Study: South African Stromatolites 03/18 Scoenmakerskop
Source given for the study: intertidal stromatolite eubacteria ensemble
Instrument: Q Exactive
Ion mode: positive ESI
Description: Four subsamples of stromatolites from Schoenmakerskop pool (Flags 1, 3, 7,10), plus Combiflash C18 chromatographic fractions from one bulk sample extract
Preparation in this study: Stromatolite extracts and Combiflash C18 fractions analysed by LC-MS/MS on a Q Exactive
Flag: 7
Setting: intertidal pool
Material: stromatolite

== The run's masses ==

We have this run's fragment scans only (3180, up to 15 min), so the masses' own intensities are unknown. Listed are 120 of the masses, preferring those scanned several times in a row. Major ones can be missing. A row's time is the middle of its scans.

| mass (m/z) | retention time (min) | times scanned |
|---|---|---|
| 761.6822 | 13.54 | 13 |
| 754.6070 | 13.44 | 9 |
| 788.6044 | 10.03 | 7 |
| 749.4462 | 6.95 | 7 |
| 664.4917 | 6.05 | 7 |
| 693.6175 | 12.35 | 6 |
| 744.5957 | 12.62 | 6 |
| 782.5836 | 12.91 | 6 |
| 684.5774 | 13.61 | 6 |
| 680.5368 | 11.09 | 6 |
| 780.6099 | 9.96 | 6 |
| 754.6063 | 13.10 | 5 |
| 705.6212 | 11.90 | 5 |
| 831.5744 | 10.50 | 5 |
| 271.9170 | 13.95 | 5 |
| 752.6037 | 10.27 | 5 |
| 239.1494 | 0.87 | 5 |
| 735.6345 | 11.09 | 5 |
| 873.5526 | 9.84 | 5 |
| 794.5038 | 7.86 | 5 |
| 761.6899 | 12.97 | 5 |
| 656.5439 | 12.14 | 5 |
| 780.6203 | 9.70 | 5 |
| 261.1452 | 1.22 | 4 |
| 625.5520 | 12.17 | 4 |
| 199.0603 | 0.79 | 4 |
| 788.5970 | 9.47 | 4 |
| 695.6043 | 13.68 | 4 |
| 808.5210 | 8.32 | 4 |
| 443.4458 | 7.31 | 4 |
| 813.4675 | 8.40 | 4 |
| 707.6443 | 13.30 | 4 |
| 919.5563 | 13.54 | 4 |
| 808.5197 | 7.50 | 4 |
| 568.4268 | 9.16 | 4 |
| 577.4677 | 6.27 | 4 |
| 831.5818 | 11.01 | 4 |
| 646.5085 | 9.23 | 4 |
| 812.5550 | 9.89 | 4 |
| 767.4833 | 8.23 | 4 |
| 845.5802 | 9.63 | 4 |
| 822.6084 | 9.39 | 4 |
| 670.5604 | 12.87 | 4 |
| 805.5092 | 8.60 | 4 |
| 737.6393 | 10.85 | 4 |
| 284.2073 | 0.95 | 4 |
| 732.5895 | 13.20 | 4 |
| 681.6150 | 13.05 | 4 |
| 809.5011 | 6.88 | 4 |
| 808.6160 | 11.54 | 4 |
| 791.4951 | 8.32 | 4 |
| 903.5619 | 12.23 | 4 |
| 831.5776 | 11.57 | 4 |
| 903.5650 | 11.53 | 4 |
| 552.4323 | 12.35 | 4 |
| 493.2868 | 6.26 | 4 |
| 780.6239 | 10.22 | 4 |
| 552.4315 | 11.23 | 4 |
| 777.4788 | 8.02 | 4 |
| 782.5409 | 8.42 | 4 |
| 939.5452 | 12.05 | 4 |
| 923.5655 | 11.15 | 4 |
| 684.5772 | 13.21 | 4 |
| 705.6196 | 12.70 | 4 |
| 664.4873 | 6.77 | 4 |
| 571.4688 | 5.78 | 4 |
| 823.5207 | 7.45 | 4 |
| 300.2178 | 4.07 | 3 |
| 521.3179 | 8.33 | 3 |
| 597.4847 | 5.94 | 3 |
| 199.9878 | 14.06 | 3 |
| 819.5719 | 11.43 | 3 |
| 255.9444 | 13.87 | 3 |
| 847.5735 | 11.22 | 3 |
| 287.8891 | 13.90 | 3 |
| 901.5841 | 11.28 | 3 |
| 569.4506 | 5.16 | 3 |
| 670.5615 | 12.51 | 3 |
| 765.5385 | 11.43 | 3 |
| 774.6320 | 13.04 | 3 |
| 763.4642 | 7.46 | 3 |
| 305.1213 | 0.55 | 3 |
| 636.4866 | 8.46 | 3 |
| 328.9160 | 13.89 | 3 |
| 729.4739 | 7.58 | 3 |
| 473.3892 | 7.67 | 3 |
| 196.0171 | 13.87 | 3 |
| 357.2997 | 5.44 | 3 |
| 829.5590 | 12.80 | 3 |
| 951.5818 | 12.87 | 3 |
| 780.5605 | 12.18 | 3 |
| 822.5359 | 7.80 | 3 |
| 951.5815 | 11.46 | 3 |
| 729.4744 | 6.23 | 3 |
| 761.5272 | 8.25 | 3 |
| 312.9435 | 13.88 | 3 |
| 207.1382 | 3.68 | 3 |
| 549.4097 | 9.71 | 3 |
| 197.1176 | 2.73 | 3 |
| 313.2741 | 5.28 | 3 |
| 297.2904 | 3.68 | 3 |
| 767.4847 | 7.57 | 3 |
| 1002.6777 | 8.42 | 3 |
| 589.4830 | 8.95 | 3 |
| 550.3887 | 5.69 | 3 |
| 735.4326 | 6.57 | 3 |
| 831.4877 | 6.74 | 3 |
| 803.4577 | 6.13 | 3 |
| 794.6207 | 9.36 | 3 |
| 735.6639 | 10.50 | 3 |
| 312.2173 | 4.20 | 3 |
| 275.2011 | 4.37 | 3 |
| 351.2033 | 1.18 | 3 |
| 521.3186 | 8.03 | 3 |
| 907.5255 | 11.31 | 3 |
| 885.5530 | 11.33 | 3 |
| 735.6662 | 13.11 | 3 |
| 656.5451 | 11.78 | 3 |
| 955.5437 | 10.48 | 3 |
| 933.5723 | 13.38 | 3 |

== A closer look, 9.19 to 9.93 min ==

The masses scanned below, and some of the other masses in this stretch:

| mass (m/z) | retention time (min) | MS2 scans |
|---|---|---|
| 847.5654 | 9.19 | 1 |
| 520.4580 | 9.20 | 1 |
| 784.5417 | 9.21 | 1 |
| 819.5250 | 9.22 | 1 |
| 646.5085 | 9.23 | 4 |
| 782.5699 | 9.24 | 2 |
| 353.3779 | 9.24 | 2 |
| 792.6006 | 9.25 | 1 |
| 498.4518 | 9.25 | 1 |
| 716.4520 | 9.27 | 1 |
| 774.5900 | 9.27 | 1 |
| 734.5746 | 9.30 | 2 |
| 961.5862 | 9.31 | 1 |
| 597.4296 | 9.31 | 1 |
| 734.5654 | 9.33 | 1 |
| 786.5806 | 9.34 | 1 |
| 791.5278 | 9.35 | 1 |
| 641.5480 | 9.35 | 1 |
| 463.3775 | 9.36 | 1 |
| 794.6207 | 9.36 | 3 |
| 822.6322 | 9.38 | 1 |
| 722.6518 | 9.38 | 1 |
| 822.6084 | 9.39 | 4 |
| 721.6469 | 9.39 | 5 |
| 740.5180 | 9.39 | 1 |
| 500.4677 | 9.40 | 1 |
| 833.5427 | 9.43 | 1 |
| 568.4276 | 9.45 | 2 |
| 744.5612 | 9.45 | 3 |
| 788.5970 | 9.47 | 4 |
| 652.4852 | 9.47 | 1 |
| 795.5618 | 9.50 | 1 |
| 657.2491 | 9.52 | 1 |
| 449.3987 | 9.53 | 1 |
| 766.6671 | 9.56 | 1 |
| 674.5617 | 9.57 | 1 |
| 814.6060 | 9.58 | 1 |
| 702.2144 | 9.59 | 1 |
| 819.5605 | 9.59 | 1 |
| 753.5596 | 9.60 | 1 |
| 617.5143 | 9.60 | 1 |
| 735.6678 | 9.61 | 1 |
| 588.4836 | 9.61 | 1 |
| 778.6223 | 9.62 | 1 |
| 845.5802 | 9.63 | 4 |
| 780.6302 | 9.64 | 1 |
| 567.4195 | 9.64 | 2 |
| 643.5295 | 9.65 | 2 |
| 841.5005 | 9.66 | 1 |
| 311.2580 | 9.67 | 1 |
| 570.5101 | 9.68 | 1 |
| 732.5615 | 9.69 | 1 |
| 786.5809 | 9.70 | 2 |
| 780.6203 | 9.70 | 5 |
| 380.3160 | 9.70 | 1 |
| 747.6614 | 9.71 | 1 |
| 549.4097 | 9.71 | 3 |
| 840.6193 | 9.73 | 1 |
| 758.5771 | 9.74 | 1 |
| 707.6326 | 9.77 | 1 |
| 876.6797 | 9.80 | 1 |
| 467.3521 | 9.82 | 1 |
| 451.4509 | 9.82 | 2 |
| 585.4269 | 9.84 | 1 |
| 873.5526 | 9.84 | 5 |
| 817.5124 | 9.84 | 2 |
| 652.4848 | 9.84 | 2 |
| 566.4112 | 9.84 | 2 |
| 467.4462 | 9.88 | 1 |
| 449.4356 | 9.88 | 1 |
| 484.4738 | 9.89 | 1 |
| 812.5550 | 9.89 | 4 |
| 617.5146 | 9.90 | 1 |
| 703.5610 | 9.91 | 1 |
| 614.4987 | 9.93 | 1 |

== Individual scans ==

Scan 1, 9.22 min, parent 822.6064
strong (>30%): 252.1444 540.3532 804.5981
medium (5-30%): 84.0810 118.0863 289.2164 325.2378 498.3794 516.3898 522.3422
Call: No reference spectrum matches. No formula scored well. Neutral losses: H2O to 804.5981. Low-mass fragments fit 118.0863 C5H12NO2+, 84.0810 C5H10N+.

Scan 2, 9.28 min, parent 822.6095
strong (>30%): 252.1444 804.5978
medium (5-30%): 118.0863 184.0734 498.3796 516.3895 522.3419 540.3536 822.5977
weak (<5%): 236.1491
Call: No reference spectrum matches. No formula scored well. Neutral losses: H2O to 804.5978. Low-mass fragments fit 118.0863 C5H12NO2+.

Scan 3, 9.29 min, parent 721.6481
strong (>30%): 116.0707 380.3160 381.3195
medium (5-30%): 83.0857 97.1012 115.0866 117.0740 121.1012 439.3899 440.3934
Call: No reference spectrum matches. No formula scored well. Low-mass fragments fit 121.1012 C9H13+, 116.0707 C5H10NO2+, 115.0866 C5H11N2O+, 97.1012 C7H13+, 83.0857 C6H11+.

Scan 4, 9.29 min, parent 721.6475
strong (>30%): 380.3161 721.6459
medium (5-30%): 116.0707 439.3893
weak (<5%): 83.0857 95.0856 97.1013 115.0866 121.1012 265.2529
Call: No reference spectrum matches. Formula candidates: C44H85N2O5+ 0.21. Low-mass fragments fit 116.0707 C5H10NO2+, 97.1013 C7H13+, 83.0857 C6H11+.

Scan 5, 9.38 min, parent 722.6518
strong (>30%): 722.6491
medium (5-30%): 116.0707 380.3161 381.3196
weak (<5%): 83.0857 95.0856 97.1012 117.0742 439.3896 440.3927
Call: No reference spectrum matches. No formula scored well. Low-mass fragments fit 116.0707 C5H10NO2+, 97.1012 C7H13+, 95.0856 C7H11+, 83.0857 C6H11+.

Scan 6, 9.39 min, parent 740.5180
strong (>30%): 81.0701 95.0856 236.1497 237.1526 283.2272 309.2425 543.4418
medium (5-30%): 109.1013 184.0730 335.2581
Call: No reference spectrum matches. No formula scored well. Low-mass fragments fit 109.1013 C8H13+, 95.0856 C7H11+, 81.0701 C6H9+.

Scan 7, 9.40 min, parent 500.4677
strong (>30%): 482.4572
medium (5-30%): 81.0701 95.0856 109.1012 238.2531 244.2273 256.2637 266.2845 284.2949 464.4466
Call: A weak lead: Cer 30:0;O3, C30H61NO4, [M+H]+.
Peak assignments:
m/z 482.4572 C30H60NO3+ (loss of H2O)
m/z 464.4466 C30H58NO2+ (loss of 2 H2O)
m/z 284.2949 C18H38NO+
m/z 266.2845 C18H36N+
m/z 256.2637 C16H34NO+
m/z 244.2273 C14H30NO2+
m/z 238.2531 C16H32N+
m/z 109.1012 C8H13+
m/z 95.0856 C7H11+
m/z 81.0701 C6H9+

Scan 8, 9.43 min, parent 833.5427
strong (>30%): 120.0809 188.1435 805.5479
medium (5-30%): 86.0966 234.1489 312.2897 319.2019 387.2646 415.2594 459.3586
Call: Likely formula C48H72N4O8 ([M+H]+, ion C48H73N4O8+). Likely class: Peptidomimetics.
Peak assignments:
m/z 805.5479 C47H73N4O7+ (loss of CO)
m/z 459.3586 C28H47N2O3+
m/z 415.2594 C24H35N2O4+
m/z 387.2646 C23H35N2O3+
m/z 319.2019 C18H27N2O3+
m/z 312.2897 C19H38NO2+
m/z 234.1489 C14H20NO2+
m/z 188.1435 C13H18N+
m/z 120.0809 C8H10N+
m/z 86.0966 C5H12N+

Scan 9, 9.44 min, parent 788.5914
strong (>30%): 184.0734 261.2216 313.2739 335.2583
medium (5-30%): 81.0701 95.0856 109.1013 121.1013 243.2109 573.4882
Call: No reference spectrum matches. No formula scored well. Low-mass fragments fit 121.1013 C9H13+, 109.1013 C8H13+, 95.0856 C7H11+, 81.0701 C6H9+.

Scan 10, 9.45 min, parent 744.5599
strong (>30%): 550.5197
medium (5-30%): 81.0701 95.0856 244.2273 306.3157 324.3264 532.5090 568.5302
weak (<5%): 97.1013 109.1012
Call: Likely formula C41H77NO10 ([M+H]+, ion C41H78NO10+). Likely class: Sphingolipids.
Peak assignments:
m/z 568.5302 C35H70NO4+
m/z 550.5197 C35H68NO3+
m/z 532.5090 C35H66NO2+
m/z 324.3264 C21H42NO+
m/z 306.3157 C21H40N+
m/z 244.2273 C14H30NO2+
m/z 109.1012 C8H13+
m/z 97.1013 C7H13+
m/z 95.0856 C7H11+
m/z 81.0701 C6H9+

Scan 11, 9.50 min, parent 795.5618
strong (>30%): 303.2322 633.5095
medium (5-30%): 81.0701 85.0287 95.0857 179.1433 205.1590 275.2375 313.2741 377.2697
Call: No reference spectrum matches. No formula scored well. Neutral losses: C6H10O5 to 633.5095. Low-mass fragments fit 95.0857 C7H11+, 85.0287 C4H5O2+, 81.0701 C6H9+.

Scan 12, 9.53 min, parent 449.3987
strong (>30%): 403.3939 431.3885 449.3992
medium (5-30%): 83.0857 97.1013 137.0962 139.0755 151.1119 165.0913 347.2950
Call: Composition C29H53O3+; not identified further.
Peak assignments:
m/z 449.3992 C29H53O3+ precursor
m/z 431.3885 C29H51O2+ (loss of H2O)
m/z 403.3939 C28H51O+ (loss of CH2O2)
m/z 347.2950 C23H39O2+
m/z 165.0913 C10H13O2+
m/z 151.1119 C10H15O+
m/z 139.0755 C8H11O2+
m/z 137.0962 C9H13O+
m/z 97.1013 C7H13+
m/z 83.0857 C6H11+

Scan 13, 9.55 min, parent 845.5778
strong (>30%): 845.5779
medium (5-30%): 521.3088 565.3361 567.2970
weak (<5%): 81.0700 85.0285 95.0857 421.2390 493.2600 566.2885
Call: Best ion formula, uncertain: C48H82N2O8P+. This ion alone may not settle the call.
Peak assignments:
m/z 845.5779 C48H82N2O8P+ precursor
m/z 567.2970 C29H46NO8P+•
m/z 566.2885 C29H45NO8P+
m/z 493.2600 C26H40NO6P+•
m/z 95.0857 C7H11+
m/z 85.0285 C4H5O2+
m/z 81.0700 C6H9+

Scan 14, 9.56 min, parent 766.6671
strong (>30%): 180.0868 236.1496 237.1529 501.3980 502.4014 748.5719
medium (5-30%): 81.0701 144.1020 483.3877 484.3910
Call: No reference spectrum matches. No formula scored well. Low-mass fragments fit 144.1020 C7H14NO2+, 81.0701 C6H9+.

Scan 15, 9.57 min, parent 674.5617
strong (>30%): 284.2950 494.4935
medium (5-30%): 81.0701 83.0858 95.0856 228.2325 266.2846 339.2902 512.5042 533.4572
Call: Likely the lipid HexCer 32:0;O2 (C38H75NO8, [M+H]+).
Peak assignments:
m/z 512.5042 C32H66NO3+
m/z 494.4935 C32H64NO2+
m/z 339.2902 C21H39O3+
m/z 284.2950 C18H38NO+
m/z 266.2846 C18H36N+
m/z 228.2325 C14H30NO+
m/z 95.0856 C7H11+
m/z 83.0858 C6H11+
m/z 81.0701 C6H9+

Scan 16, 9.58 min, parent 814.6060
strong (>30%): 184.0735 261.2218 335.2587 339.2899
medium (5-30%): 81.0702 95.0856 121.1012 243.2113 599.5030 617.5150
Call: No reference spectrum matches. No formula scored well. Low-mass fragments fit 121.1012 C9H13+, 95.0856 C7H11+, 81.0702 C6H9+.

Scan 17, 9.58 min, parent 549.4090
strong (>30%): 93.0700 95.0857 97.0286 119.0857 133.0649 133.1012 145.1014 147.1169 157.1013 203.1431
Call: Best ion formula, uncertain: C40H53O+. Likely class: Prenol lipids.
Peak assignments:
m/z 203.1431 C14H19O+
m/z 157.1013 C12H13+
m/z 147.1169 C11H15+
m/z 145.1014 C11H13+
m/z 133.1012 C10H13+
m/z 133.0649 C9H9O+
m/z 119.0857 C9H11+
m/z 95.0857 C7H11+
m/z 93.0700 C7H9+

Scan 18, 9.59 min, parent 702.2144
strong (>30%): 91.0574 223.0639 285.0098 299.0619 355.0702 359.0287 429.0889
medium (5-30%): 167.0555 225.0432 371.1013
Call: Reads as siloxane background ion.

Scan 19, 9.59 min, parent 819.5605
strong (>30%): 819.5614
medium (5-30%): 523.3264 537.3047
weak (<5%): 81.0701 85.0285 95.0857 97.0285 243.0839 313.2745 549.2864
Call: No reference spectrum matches. No formula scored well. Low-mass fragments fit 97.0285 C5H5O2+, 95.0857 C7H11+, 85.0285 C4H5O2+, 81.0701 C6H9+.

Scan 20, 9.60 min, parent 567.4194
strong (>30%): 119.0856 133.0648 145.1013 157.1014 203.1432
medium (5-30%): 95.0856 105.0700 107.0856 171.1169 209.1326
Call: Likely formula C40H54O2 ([M+H]+, ion C40H55O2+).
Candidates for C40H54O2 [M+H]+, with the chance of each:
3'-Hydroxyechinenone, CC(C=CC=C(C)C=CC1=C(C)CC(O)CC1(C)C)=CC=CC=C(C)C=CC=C(C)C=CC1=C(C)C(=O)CCC1(C)C, p=0.17
4'-hydroxyechinenone, CC(C=CC=C(C)C=CC1=C(C)C(=O)CCC1(C)C)=CC=CC=C(C)C=CC=C(C)C=CC1=C(C)C(O)CCC1(C)C, p=0.10
CC(C=CC=C(C)C=CC1=C(C)C(=O)CCC1(C)C)=CC=CC=C(C)C=CC=C(C)C=CC1=C(C)CCC(O)C1(C)C, p=0.04
other, p=0.69
Peak assignments:
m/z 209.1326 C16H17+
m/z 203.1432 C14H19O+
m/z 171.1169 C13H15+
m/z 157.1014 C12H13+
m/z 145.1013 C11H13+
m/z 133.0648 C9H9O+
m/z 119.0856 C9H11+
m/z 107.0856 C8H11+
m/z 105.0700 C8H9+
m/z 95.0856 C7H11+

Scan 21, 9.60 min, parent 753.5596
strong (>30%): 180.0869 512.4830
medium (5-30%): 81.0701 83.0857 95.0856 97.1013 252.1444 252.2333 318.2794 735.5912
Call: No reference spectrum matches. No formula scored well. Low-mass fragments fit 97.1013 C7H13+, 95.0856 C7H11+, 83.0857 C6H11+, 81.0701 C6H9+.

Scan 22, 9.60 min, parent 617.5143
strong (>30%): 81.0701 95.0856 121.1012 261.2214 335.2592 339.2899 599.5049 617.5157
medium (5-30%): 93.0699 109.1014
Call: Best ion formula, uncertain: C39H69O5+.
Peak assignments:
m/z 617.5157 C39H69O5+ precursor
m/z 599.5049 C39H67O4+ (loss of H2O)
m/z 339.2899 C21H39O3+
m/z 335.2592 C21H35O3+
m/z 261.2214 C18H29O+
m/z 121.1012 C9H13+
m/z 109.1014 C8H13+
m/z 95.0856 C7H11+
m/z 93.0699 C7H9+
m/z 81.0701 C6H9+

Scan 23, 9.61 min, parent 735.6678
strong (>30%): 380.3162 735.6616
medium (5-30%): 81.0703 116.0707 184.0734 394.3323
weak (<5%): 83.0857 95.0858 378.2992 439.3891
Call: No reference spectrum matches. No formula scored well. Low-mass fragments fit 116.0707 C5H10NO2+, 95.0858 C7H11+, 83.0857 C6H11+, 81.0703 C6H9+.

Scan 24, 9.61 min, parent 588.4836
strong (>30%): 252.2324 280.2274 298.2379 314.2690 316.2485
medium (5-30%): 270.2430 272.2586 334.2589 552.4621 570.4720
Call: Likely formula C33H65NO7 ([M+H]+, ion C33H66NO7+).
Peak assignments:
m/z 570.4720 C33H64NO6+ (loss of H2O)
m/z 552.4621 C33H62NO5+ (loss of 2 H2O)
m/z 334.2589 C17H36NO5+
m/z 316.2485 C17H34NO4+
m/z 314.2690 C18H36NO3+
m/z 298.2379 C17H32NO3+
m/z 280.2274 C17H30NO2+
m/z 272.2586 C16H34NO2+
m/z 270.2430 C16H32NO2+
m/z 252.2324 C16H30NO+

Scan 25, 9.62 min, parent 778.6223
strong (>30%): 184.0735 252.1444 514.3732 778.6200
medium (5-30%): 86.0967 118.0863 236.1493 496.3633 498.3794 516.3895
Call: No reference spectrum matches. No formula scored well. Low-mass fragments fit 118.0863 C5H12NO2+, 86.0967 C5H12N+.

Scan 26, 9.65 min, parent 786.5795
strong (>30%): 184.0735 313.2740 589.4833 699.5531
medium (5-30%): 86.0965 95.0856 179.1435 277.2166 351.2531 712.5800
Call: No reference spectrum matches. No formula scored well. Neutral losses: C2H2O3 to 712.5800. Low-mass fragments fit 95.0856 C7H11+, 86.0965 C5H12N+.

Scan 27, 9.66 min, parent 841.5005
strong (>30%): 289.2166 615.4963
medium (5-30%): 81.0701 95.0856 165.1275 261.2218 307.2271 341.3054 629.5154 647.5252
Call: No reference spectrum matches. No formula scored well. Low-mass fragments fit 165.1275 C11H17O+, 95.0856 C7H11+, 81.0701 C6H9+.

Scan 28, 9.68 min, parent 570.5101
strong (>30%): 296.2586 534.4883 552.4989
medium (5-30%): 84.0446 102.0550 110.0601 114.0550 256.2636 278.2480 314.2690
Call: A weak lead: Cer 34:1;O4, C34H67NO5, [M+H]+.
Peak assignments:
m/z 552.4989 C34H66NO4+ (loss of H2O)
m/z 534.4883 C34H64NO3+ (loss of 2 H2O)
m/z 314.2690 C18H36NO3+
m/z 296.2586 C18H34NO2+
m/z 278.2480 C18H32NO+
m/z 256.2636 C16H34NO+
m/z 114.0550 C5H8NO2+
m/z 110.0601 C6H8NO+
m/z 102.0550 C4H8NO2+
m/z 84.0446 C4H6NO+

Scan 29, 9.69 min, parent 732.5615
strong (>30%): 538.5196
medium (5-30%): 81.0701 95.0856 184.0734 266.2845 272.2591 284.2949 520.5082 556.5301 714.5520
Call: Likely formula C40H77NO10 ([M+H]+, ion C40H78NO10+). Likely class: Sphingolipids.
Candidates for C40H77NO10 [M+H]+, with the chance of each:
CCCCCCCCCCCCCCCC(O)C(COC1OC(C(=O)O)C(O)C(O)C1O)NC(=O)C(O)CCCCCCCCCCCCCC (in silico), p=0.20
other, p=0.80
Peak assignments:
m/z 714.5520 C40H76NO9+ (loss of H2O)
m/z 556.5301 C34H70NO4+
m/z 538.5196 C34H68NO3+
m/z 520.5082 C34H66NO2+
m/z 284.2949 C18H38NO+
m/z 272.2591 C16H34NO2+
m/z 266.2845 C18H36N+
m/z 95.0856 C7H11+
m/z 81.0701 C6H9+

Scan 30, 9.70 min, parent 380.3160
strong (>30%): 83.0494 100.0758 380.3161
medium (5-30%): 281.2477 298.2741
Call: Composition C23H42NO3+; not identified further.
Peak assignments:
m/z 380.3161 C23H42NO3+ precursor
m/z 298.2741 C18H36NO2+ (loss of C5H6O)
m/z 281.2477 C18H33O2+ (loss of C5H9NO)
m/z 100.0758 C5H10NO+
m/z 83.0494 C5H7O+

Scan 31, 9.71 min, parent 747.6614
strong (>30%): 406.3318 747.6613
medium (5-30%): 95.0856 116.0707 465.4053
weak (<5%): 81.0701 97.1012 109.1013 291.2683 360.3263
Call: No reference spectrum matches. Formula candidates: C46H87N2O5+ 0.38. Low-mass fragments fit 116.0707 C5H10NO2+, 109.1013 C8H13+, 95.0856 C7H11+, 81.0701 C6H9+.

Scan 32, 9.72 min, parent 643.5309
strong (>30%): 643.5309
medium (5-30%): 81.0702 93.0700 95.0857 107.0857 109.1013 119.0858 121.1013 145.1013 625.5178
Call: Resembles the [M+H]+ spectrum of DG 36:6 (m/z 613.4827); the precursor differs by +C2H6. Formula C41H70O5, [M+H]+. The formula is firmer than the structure.
Peak assignments:
m/z 643.5309 C41H71O5+ precursor
m/z 145.1013 C11H13+
m/z 121.1013 C9H13+
m/z 119.0858 C9H11+
m/z 109.1013 C8H13+
m/z 107.0857 C8H11+
m/z 95.0857 C7H11+
m/z 93.0700 C7H9+
m/z 81.0702 C6H9+

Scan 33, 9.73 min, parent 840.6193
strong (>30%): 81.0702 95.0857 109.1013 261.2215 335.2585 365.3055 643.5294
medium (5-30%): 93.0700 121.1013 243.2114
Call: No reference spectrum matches. No formula scored well. Low-mass fragments fit 121.1013 C9H13+, 109.1013 C8H13+, 95.0857 C7H11+, 93.0700 C7H9+, 81.0702 C6H9+.

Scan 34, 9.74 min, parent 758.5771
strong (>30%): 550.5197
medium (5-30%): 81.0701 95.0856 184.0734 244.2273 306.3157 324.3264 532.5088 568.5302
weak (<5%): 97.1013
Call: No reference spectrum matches. Formula candidates: C42H80NO10+ 0.86. If right, neutral C42H79NO10, [M+H]+. Assuming C42H80NO10+: fragment formulas: 568.5302 C35H70NO4+, 550.5197 C35H68NO3+, 532.5088 C35H66NO2+, 324.3264 C21H42NO+, 306.3157 C21H40N+, 244.2273 C14H30NO2+, 97.1013 C7H13+, 95.0856 C7H11+, 81.0701 C6H9+.

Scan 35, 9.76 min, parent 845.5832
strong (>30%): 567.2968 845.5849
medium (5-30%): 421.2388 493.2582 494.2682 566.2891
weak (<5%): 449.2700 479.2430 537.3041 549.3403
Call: Best ion formula, uncertain: C48H82N2O8P+. This ion alone may not settle the call.
Peak assignments:
m/z 845.5849 C48H82N2O8P+ precursor
m/z 567.2968 C29H46NO8P+•
m/z 566.2891 C29H45NO8P+
m/z 494.2682 C26H41NO6P+

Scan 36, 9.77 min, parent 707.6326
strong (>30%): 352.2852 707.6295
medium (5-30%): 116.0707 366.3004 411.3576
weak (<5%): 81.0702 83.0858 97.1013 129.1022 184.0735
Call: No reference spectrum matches. Formula candidates: C43H83N2O5+ 0.16. Low-mass fragments fit 116.0707 C5H10NO2+, 97.1013 C7H13+, 83.0858 C6H11+, 81.0702 C6H9+.

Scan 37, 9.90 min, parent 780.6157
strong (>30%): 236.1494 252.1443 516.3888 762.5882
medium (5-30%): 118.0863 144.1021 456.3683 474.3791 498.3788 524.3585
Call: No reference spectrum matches. No formula scored well. Low-mass fragments fit 144.1021 C7H14NO2+, 118.0863 C5H12NO2+.

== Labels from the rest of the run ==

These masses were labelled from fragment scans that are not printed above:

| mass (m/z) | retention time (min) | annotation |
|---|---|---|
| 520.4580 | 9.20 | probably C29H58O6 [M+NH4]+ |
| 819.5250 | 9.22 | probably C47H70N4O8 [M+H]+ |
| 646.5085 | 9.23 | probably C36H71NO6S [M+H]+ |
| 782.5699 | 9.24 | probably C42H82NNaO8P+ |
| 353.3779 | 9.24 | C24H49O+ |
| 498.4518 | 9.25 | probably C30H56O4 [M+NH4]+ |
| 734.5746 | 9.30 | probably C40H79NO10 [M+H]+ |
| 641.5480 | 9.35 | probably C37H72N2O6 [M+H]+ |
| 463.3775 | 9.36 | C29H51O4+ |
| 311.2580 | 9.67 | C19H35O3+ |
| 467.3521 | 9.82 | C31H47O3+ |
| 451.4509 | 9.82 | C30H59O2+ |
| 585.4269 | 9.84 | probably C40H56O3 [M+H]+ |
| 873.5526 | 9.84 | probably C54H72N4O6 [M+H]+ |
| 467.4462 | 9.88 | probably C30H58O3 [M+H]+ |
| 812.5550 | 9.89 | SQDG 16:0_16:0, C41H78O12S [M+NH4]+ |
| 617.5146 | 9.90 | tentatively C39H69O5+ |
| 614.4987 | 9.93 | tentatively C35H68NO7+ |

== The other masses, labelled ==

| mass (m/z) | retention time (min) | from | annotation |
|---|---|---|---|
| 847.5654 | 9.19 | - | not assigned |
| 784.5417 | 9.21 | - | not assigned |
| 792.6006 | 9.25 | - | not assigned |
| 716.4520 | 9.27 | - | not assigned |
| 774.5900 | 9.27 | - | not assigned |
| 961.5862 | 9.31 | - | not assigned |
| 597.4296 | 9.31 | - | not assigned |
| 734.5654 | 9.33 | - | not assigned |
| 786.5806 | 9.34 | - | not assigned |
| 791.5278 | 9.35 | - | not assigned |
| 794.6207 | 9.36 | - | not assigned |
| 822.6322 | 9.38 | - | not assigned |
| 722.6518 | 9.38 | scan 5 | not assigned |
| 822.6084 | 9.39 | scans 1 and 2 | not assigned |
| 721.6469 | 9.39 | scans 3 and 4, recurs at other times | not assigned (perhaps background, or a peak's tail) |
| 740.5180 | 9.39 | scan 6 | not assigned |
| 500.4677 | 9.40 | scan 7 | tentatively Cer 30:0;O3, C30H61NO4 [M+H]+ |
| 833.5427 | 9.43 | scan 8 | probably C48H72N4O8 [M+H]+ |
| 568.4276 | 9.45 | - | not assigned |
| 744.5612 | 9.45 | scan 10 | probably C41H77NO10 [M+H]+ |
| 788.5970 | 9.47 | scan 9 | not assigned |
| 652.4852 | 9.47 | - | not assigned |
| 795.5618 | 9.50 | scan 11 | not assigned |
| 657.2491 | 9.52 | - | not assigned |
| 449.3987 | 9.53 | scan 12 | C29H53O3+ |
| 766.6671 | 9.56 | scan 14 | not assigned |
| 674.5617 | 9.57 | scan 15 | likely HexCer 32:0;O2, C38H75NO8 [M+H]+ |
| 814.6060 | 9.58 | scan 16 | not assigned |
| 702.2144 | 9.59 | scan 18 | probably a siloxane background ion |
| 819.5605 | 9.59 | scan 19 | not assigned |
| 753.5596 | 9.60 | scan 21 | not assigned |
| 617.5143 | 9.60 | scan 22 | tentatively C39H69O5+ |
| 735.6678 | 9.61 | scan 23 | not assigned |
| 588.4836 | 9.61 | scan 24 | probably C33H65NO7 [M+H]+ |
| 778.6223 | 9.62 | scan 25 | not assigned |
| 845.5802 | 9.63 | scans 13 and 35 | tentatively C48H82N2O8P+ |
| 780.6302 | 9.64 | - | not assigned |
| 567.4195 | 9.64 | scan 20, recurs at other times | probably C40H54O2 [M+H]+ (perhaps background, or a peak's tail) |
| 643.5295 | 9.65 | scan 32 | probably C41H70O5 [M+H]+ |
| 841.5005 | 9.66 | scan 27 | not assigned |
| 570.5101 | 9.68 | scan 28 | tentatively Cer 34:1;O4, C34H67NO5 [M+H]+ |
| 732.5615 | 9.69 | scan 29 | probably C40H77NO10 [M+H]+ |
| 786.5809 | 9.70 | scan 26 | not assigned |
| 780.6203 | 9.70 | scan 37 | not assigned |
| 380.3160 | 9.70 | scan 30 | C23H42NO3+ |
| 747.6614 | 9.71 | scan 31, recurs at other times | not assigned (perhaps background, or a peak's tail) |
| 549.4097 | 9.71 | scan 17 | tentatively C40H53O+ |
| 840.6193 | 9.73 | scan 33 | not assigned |
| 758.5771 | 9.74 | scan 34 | not assigned |
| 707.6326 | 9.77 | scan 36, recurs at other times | not assigned (perhaps background, or a peak's tail) |
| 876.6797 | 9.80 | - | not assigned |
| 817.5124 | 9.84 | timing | probably [M+Na]+ of the molecule that gives 812.5550 (SQDG 16:0_16:0) |
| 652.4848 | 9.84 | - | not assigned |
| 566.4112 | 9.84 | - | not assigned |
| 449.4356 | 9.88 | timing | probably [M+H-H2O]+ of the molecule that gives 467.4462 (C30H58O3) |
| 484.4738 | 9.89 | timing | probably [M+NH4]+ of the molecule that gives 467.4462 (C30H58O3) |
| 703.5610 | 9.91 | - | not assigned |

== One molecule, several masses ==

- At 9.88 min, 3 masses probably come from one molecule, C30H58O3: 467.4462 [M+H]+, 484.4738 [M+NH4]+ and 449.4356 [M+H-H2O]+.
- At 9.89 min, 2 masses probably come from one molecule, SQDG 16:0_16:0 (C41H78O12S): 812.5550 [M+NH4]+ and 817.5124 [M+Na]+.